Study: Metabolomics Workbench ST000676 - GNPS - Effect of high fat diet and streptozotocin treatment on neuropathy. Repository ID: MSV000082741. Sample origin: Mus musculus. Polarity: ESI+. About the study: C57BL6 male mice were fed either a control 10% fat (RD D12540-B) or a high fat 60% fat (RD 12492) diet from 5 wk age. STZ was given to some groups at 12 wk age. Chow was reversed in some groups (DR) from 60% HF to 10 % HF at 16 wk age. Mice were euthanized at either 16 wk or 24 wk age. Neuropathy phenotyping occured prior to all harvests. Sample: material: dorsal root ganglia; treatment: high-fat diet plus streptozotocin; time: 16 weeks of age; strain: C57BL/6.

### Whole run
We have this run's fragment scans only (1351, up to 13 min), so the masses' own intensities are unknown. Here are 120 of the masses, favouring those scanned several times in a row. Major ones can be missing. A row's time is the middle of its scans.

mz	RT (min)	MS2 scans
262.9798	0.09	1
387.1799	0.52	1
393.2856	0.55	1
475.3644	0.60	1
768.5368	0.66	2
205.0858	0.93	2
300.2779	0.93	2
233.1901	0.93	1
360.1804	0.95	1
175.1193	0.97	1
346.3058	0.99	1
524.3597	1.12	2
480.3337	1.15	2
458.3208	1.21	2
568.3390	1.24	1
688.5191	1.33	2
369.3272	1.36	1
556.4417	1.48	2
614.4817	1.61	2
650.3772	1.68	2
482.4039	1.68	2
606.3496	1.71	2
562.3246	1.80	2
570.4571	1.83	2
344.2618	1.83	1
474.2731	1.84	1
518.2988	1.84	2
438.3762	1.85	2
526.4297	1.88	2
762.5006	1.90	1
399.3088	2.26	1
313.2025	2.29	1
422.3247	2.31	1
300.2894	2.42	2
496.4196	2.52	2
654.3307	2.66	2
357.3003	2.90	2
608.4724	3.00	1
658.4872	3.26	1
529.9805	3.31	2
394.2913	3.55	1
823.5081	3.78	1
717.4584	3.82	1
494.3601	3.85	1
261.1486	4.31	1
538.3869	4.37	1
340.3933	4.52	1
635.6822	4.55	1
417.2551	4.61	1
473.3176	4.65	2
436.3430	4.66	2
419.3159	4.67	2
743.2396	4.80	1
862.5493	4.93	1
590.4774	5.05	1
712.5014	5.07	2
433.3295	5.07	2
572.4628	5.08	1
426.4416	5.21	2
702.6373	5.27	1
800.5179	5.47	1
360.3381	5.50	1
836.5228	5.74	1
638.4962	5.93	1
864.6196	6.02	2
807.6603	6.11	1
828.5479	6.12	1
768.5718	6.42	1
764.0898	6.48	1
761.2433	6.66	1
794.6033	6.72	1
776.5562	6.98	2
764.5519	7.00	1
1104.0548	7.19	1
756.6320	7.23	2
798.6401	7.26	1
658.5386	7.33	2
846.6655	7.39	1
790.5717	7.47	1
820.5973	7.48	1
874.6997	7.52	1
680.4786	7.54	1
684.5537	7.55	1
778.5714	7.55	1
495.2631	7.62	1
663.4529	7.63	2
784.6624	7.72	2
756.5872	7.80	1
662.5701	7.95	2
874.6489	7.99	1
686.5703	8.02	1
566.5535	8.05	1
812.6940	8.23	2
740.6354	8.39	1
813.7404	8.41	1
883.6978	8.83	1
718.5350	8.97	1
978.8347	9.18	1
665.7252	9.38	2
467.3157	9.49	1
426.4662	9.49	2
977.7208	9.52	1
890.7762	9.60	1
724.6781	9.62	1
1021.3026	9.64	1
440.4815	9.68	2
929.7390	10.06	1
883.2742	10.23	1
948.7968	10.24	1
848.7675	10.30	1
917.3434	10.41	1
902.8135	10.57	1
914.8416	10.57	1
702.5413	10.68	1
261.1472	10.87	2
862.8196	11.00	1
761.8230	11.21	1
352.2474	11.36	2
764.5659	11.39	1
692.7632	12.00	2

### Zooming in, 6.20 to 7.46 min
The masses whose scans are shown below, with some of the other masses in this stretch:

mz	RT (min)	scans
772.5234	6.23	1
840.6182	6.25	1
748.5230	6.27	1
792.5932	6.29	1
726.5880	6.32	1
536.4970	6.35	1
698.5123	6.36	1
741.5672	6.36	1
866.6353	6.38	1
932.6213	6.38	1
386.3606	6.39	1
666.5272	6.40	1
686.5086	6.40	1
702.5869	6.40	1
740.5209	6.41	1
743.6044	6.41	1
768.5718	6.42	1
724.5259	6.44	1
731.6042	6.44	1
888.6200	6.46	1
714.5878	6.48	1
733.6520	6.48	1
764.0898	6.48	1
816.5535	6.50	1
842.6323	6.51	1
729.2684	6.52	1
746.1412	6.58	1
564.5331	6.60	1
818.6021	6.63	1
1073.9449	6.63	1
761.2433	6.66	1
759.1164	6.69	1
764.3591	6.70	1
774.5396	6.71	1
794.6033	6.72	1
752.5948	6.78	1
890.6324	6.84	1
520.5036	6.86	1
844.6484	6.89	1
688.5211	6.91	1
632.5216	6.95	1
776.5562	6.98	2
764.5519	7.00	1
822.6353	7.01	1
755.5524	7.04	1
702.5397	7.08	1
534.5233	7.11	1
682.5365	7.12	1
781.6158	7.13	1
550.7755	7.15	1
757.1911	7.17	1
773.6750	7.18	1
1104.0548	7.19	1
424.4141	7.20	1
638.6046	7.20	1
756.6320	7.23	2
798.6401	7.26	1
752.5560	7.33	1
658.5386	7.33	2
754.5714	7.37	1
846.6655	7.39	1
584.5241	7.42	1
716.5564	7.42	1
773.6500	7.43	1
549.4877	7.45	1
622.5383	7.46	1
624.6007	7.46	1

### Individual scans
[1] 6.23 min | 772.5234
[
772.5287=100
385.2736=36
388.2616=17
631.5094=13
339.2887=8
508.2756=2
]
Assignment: Likely the lipid PE O-40:9 (C45H74NO7P, [M+H]+). Confidence 0.72.
Annotated peaks: m/z 772.5287 C45H75NO7P+ precursor; m/z 631.5094 C43H67O3+ (C2H8NO4P lost); m/z 339.2887 C21H39O3+

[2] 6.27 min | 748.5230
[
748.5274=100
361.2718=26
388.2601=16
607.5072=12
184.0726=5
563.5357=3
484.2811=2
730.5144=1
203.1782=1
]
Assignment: Composition C43H75NO7P+; not identified further. Confidence 1.00. Likely class: Glycerophospholipids.
Annotated peaks: m/z 748.5274 C43H75NO7P+ precursor; m/z 730.5144 C43H73NO6P+ (H2O lost); m/z 484.2811 C25H43NO6P+; m/z 388.2601 C20H39NO4P+; m/z 361.2718 C23H37O3+; m/z 203.1782 C15H23+; m/z 184.0726 C5H15NO4P+

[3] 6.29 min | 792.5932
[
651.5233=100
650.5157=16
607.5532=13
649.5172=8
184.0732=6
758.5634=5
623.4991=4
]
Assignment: Tentative composition C46H83NO7P+.

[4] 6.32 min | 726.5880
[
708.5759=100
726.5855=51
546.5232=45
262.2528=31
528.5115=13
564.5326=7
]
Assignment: Tentatively the lipid HexCer 36:2;O2 (C42H79NO8, [M+H]+). Confidence 0.64.
Annotated peaks: m/z 726.5855 C42H80NO8+ precursor; m/z 708.5759 C42H78NO7+ (H2O lost); m/z 564.5326 C36H70NO3+ (C6H10O5 lost); m/z 546.5232 C36H68NO2+ (C6H12O6 lost); m/z 262.2528 C18H32N+

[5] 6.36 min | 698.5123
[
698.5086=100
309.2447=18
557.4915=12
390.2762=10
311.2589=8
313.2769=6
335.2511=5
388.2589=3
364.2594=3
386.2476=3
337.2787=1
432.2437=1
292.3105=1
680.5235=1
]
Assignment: Ion C39H73NO7P+, likely [M+H]+ of C39H72NO7P; structure open. Confidence 0.97.
Annotated peaks: m/z 698.5086 C39H73NO7P+ precursor; m/z 557.4915 C37H65O3+ (C2H8NO4P lost); m/z 390.2762 C20H41NO4P+; m/z 388.2589 C20H39NO4P+; m/z 386.2476 C20H37NO4P+; m/z 364.2594 C18H39NO4P+; m/z 311.2589 C19H35O3+

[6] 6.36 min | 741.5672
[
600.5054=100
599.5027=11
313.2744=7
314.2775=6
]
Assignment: Tentative composition C40H81N2NaO6P+. The selected precursor is its M+2 isotope peak. Confidence 0.52.

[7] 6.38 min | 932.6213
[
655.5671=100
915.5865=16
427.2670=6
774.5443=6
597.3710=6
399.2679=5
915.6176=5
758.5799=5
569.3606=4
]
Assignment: Level 3: PI 40:4 | C49H87O13P | [M+NH4]+. Sum composition; the individual chains are not resolved.
Annotated peaks: m/z 774.5443 C38H81NO12P+ (C11H10O lost); m/z 655.5671 C43H75O4+; m/z 569.3606 C31H54O7P+

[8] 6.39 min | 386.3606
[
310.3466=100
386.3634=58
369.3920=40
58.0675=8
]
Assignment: Composition C23H48NO3+; not identified further. Confidence 0.98.
Annotated peaks: m/z 386.3634 C23H48NO3+ precursor; m/z 310.3466 C21H44N+ (C2H4O3 lost)

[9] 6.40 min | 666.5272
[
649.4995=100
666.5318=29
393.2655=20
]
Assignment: Precursor loses NH3 to 649.4995. Formula candidates: C39H72NO7+, score 0.88. Top candidate: [M+NH4]+ of C39H68O7. Under C39H72NO7+: fragments: 649.4995 C39H69O7+, 393.2655 C23H37O5+.

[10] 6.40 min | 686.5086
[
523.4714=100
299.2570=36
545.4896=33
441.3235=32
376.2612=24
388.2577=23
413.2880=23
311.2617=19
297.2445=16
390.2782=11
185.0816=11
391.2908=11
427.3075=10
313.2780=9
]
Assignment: Ion C38H73NO7P+, likely [M+H]+ of C38H72NO7P; structure open. A better scan would help confirm this. Confidence 0.76.
Annotated peaks: m/z 545.4896 C36H65O3+ (C2H8NO4P lost); m/z 523.4714 C33H63O4+ (C5H10NO3P lost); m/z 390.2782 C20H41NO4P+; m/z 299.2570 C18H35O3+; m/z 297.2445 C18H33O3+; m/z 185.0816 C9H13O4+

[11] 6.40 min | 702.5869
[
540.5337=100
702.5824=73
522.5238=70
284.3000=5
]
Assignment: Likely the lipid HexCer 34:0;O2 (C40H79NO8, [M+H]+). Confidence 0.75.
Annotated peaks: m/z 702.5824 C40H80NO8+ precursor; m/z 540.5337 C34H70NO3+ (C6H10O5 lost); m/z 522.5238 C34H68NO2+ (C6H12O6 lost)

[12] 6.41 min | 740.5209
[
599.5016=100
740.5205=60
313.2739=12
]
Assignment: Composition C41H75NO8P+; not identified further. Confidence 1.00.
Annotated peaks: m/z 740.5205 C41H75NO8P+ precursor; m/z 599.5016 C39H67O4+ (C2H8NO4P lost); m/z 313.2739 C19H37O3+

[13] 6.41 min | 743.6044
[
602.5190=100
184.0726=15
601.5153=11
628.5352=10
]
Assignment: Likely the lipid SM 37:2;O2 (C42H83N2O6P, [M+H]+). A better scan would help confirm this. Confidence 0.89.
Annotated peaks: m/z 184.0726 C5H15NO4P+

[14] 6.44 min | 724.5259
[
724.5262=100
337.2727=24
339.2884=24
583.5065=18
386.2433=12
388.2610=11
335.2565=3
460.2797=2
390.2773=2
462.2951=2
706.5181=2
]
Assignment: Tentatively the lipid PE O-36:5 (C41H74NO7P, [M+H]+). Confidence 0.64.
Annotated peaks: m/z 724.5262 C41H75NO7P+ precursor; m/z 706.5181 C41H73NO6P+ (H2O lost); m/z 583.5065 C39H67O3+ (C2H8NO4P lost); m/z 462.2951 C23H45NO6P+; m/z 460.2797 C23H43NO6P+; m/z 339.2884 C21H39O3+; m/z 337.2727 C21H37O3+; m/z 335.2565 C21H35O3+

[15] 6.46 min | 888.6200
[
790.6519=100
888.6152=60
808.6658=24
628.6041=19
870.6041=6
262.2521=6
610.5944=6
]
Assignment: Tentatively the lipid SHexCer 42:3;O2 (C48H89NO11S, [M+H]+). Confidence 0.98.
Annotated peaks: m/z 888.6152 C48H90NO11S+ precursor; m/z 808.6658 C48H90NO8+ (SO3 lost); m/z 790.6519 C48H88NO7+ (H2O4S lost); m/z 262.2521 C18H32N+

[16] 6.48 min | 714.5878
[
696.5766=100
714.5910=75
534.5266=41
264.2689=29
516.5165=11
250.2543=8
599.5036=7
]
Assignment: Composition C41H80NO8+; not identified further. Confidence 1.00.
Annotated peaks: m/z 714.5910 C41H80NO8+ precursor; m/z 696.5766 C41H78NO7+ (H2O lost); m/z 599.5036 C39H67O4+; m/z 534.5266 C35H68NO2+ (C6H12O6 lost); m/z 516.5165 C35H66NO+ (C6H14O7 lost); m/z 264.2689 C18H34N+; m/z 250.2543 C17H32N+

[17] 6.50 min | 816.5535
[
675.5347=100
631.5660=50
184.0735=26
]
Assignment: The ion is best explained as C47H79NO8P+.
Annotated peaks: m/z 675.5347 C45H71O4+ (C2H8NO4P lost); m/z 631.5660 C41H75O4+ (C6H4NO4P lost); m/z 184.0735 C5H15NO4P+

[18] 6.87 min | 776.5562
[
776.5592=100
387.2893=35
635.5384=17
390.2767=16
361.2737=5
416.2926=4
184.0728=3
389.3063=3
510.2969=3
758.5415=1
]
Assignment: Composition C45H79NO7P+; not identified further. Confidence 0.99. Likely class: Glycerophospholipids.
Annotated peaks: m/z 776.5592 C45H79NO7P+ precursor; m/z 510.2969 C27H45NO6P+; m/z 389.3063 C25H41O3+; m/z 387.2893 C25H39O3+; m/z 361.2737 C23H37O3+; m/z 184.0728 C5H15NO4P+

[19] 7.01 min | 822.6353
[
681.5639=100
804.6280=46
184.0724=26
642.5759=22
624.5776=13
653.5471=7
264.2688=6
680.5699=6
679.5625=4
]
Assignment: Composition C48H88NO9+; not identified further. Confidence 0.98. Likely class: Sphingolipids.
Annotated peaks: m/z 681.5639 C41H77O7+ (C7H11NO2 lost); m/z 680.5699 C37H78NO9+ (C11H10 lost); m/z 679.5625 C45H75O4+; m/z 264.2688 C18H34N+

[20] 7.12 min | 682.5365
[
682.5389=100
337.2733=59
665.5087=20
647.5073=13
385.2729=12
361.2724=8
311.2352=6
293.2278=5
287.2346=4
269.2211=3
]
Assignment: DG 40:8, C43H68O5, [M+NH4]+; diacylglycerol by its class-specific fragments.
Annotated peaks: m/z 682.5389 C43H72NO5+ precursor; m/z 647.5073 C43H67O4+ (H2O + NH3 lost); m/z 385.2729 C25H37O3+; m/z 361.2724 C23H37O3+; m/z 337.2733 C21H37O3+; m/z 311.2352 C22H31O+; m/z 293.2278 C22H29+

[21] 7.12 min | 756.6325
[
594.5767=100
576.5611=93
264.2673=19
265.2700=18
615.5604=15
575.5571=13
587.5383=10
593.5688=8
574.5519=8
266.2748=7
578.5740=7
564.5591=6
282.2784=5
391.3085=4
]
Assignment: Likely the lipid HexCer 38:1;O2 (C44H85NO8, [M+H]+). Confidence 0.88.
Annotated peaks: m/z 615.5604 C37H75O6+ (C7H11NO2 lost); m/z 593.5688 C42H73O+; m/z 575.5571 C42H71+; m/z 574.5519 C38H72NO2+ (C6H14O6 lost); m/z 282.2784 C18H36NO+; m/z 264.2673 C18H34N+

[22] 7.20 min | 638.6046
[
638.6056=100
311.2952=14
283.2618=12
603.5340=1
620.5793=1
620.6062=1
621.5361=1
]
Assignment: Composition C40H80NO4+; not identified further. Confidence 0.91.
Annotated peaks: m/z 638.6056 C40H80NO4+ precursor; m/z 311.2952 C20H39O2+; m/z 283.2618 C18H35O2+

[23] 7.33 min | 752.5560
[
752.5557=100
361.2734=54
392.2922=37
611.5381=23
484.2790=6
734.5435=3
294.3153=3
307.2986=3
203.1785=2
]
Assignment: [M+H]+ of PE O-38:5, C43H78NO7P. Confidence 0.99.
Annotated peaks: m/z 752.5557 C43H79NO7P+ precursor; m/z 734.5435 C43H77NO6P+ (H2O lost); m/z 611.5381 C41H71O3+ (C2H8NO4P lost); m/z 484.2790 C25H43NO6P+; m/z 361.2734 C23H37O3+; m/z 307.2986 C21H39O+; m/z 294.3153 C20H40N+; m/z 203.1785 C15H23+

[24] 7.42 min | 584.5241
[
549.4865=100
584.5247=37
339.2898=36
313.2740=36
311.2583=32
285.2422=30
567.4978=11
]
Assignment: Lipid: DG 32:1 (C35H66O5, [M+NH4]+).
Annotated peaks: m/z 584.5247 C35H70NO5+ precursor; m/z 567.4978 C35H67O5+ (NH3 lost); m/z 549.4865 C35H65O4+ (H2O + NH3 lost); m/z 339.2898 C21H39O3+; m/z 313.2740 C19H37O3+; m/z 311.2583 C19H35O3+; m/z 285.2422 C17H33O3+

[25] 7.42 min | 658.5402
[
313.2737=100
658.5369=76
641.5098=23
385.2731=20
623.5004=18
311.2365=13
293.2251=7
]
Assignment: [M+NH4]+ of DG 16:0_22:6, C41H68O5 (rule-based lipid annotation).
Annotated peaks: m/z 658.5369 C41H72NO5+ precursor; m/z 641.5098 C41H69O5+ (NH3 lost); m/z 623.5004 C41H67O4+ (H2O + NH3 lost); m/z 385.2731 C25H37O3+; m/z 313.2737 C19H37O3+; m/z 311.2365 C22H31O+; m/z 293.2251 C22H29+

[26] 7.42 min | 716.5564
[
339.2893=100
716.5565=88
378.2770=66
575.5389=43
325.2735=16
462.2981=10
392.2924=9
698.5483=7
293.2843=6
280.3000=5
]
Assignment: Ion C40H79NO7P+, likely [M+H]+ of C40H78NO7P; structure open. Confidence 1.00.
Annotated peaks: m/z 716.5565 C40H79NO7P+ precursor; m/z 698.5483 C40H77NO6P+ (H2O lost); m/z 575.5389 C38H71O3+ (C2H8NO4P lost); m/z 462.2981 C23H45NO6P+; m/z 339.2893 C21H39O3+; m/z 325.2735 C20H37O3+; m/z 293.2843 C20H37O+; m/z 280.3000 C19H38N+

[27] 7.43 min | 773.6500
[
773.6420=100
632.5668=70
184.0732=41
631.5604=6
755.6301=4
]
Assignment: sphingomyelin; SM 39:1;O2; C44H89N2O6P; [M+H]+.
Annotated peaks: m/z 184.0732 C5H15NO4P+

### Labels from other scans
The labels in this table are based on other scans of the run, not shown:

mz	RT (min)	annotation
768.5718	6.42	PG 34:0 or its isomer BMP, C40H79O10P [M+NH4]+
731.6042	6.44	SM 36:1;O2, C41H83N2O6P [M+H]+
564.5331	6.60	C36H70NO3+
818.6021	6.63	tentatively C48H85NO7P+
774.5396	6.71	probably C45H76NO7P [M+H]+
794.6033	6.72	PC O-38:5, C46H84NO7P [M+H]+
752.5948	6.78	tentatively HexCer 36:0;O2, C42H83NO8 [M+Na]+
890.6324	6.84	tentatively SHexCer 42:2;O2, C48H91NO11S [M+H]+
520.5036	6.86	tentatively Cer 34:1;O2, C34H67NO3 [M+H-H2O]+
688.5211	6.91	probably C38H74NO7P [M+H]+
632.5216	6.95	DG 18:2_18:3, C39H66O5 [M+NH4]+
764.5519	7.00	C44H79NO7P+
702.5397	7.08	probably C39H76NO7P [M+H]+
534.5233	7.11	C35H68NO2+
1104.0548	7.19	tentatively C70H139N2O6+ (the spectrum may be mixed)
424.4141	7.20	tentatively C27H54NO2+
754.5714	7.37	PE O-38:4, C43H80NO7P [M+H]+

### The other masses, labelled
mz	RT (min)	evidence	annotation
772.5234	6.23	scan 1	likely PE O-40:9, C45H74NO7P [M+H]+
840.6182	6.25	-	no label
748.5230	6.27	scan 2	C43H75NO7P+
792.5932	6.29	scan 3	tentatively C46H83NO7P+
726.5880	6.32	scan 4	tentatively HexCer 36:2;O2, C42H79NO8 [M+H]+
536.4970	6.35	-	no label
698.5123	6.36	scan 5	probably C39H72NO7P [M+H]+
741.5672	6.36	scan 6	perhaps an isotope peak of C40H81N2NaO6P+
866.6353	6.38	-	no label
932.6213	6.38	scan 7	PI 40:4, C49H87O13P [M+NH4]+
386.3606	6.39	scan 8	C23H48NO3+
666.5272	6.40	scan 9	no label
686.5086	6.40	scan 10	probably C38H72NO7P [M+H]+
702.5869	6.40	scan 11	likely HexCer 34:0;O2, C40H79NO8 [M+H]+
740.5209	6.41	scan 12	C41H75NO8P+
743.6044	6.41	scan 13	likely SM 37:2;O2, C42H83N2O6P [M+H]+
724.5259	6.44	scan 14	tentatively PE O-36:5, C41H74NO7P [M+H]+
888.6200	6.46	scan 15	tentatively SHexCer 42:3;O2, C48H89NO11S [M+H]+
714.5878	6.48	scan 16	C41H80NO8+
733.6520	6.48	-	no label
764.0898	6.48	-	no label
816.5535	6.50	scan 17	C47H79NO8P+
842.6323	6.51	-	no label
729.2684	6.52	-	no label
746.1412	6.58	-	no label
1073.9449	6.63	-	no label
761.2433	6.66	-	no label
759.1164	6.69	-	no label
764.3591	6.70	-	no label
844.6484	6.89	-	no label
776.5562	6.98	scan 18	C45H79NO7P+
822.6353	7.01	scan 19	C48H88NO9+
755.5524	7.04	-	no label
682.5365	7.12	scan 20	DG 40:8, C43H68O5 [M+NH4]+
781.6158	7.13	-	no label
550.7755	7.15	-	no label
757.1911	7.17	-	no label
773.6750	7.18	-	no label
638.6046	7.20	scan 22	C40H80NO4+
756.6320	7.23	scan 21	likely HexCer 38:1;O2, C44H85NO8 [M+H]+
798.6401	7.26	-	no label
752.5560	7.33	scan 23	PE O-38:5, C43H78NO7P [M+H]+
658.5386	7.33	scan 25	DG 16:0_22:6, C41H68O5 [M+NH4]+
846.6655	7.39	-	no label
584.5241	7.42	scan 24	DG 32:1, C35H66O5 [M+NH4]+
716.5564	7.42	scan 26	probably C40H78NO7P [M+H]+
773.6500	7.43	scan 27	SM 39:1;O2, C44H89N2O6P [M+H]+
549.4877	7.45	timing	probably [M+H-H2O]+ of the molecule that gives 584.5241 (DG 32:1)
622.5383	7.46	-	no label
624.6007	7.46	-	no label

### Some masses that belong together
- At 7.42 min, 2 masses probably come from one molecule, DG 32:1 (C35H66O5): 584.5241 [M+NH4]+ and 549.4877 [M+H-H2O]+.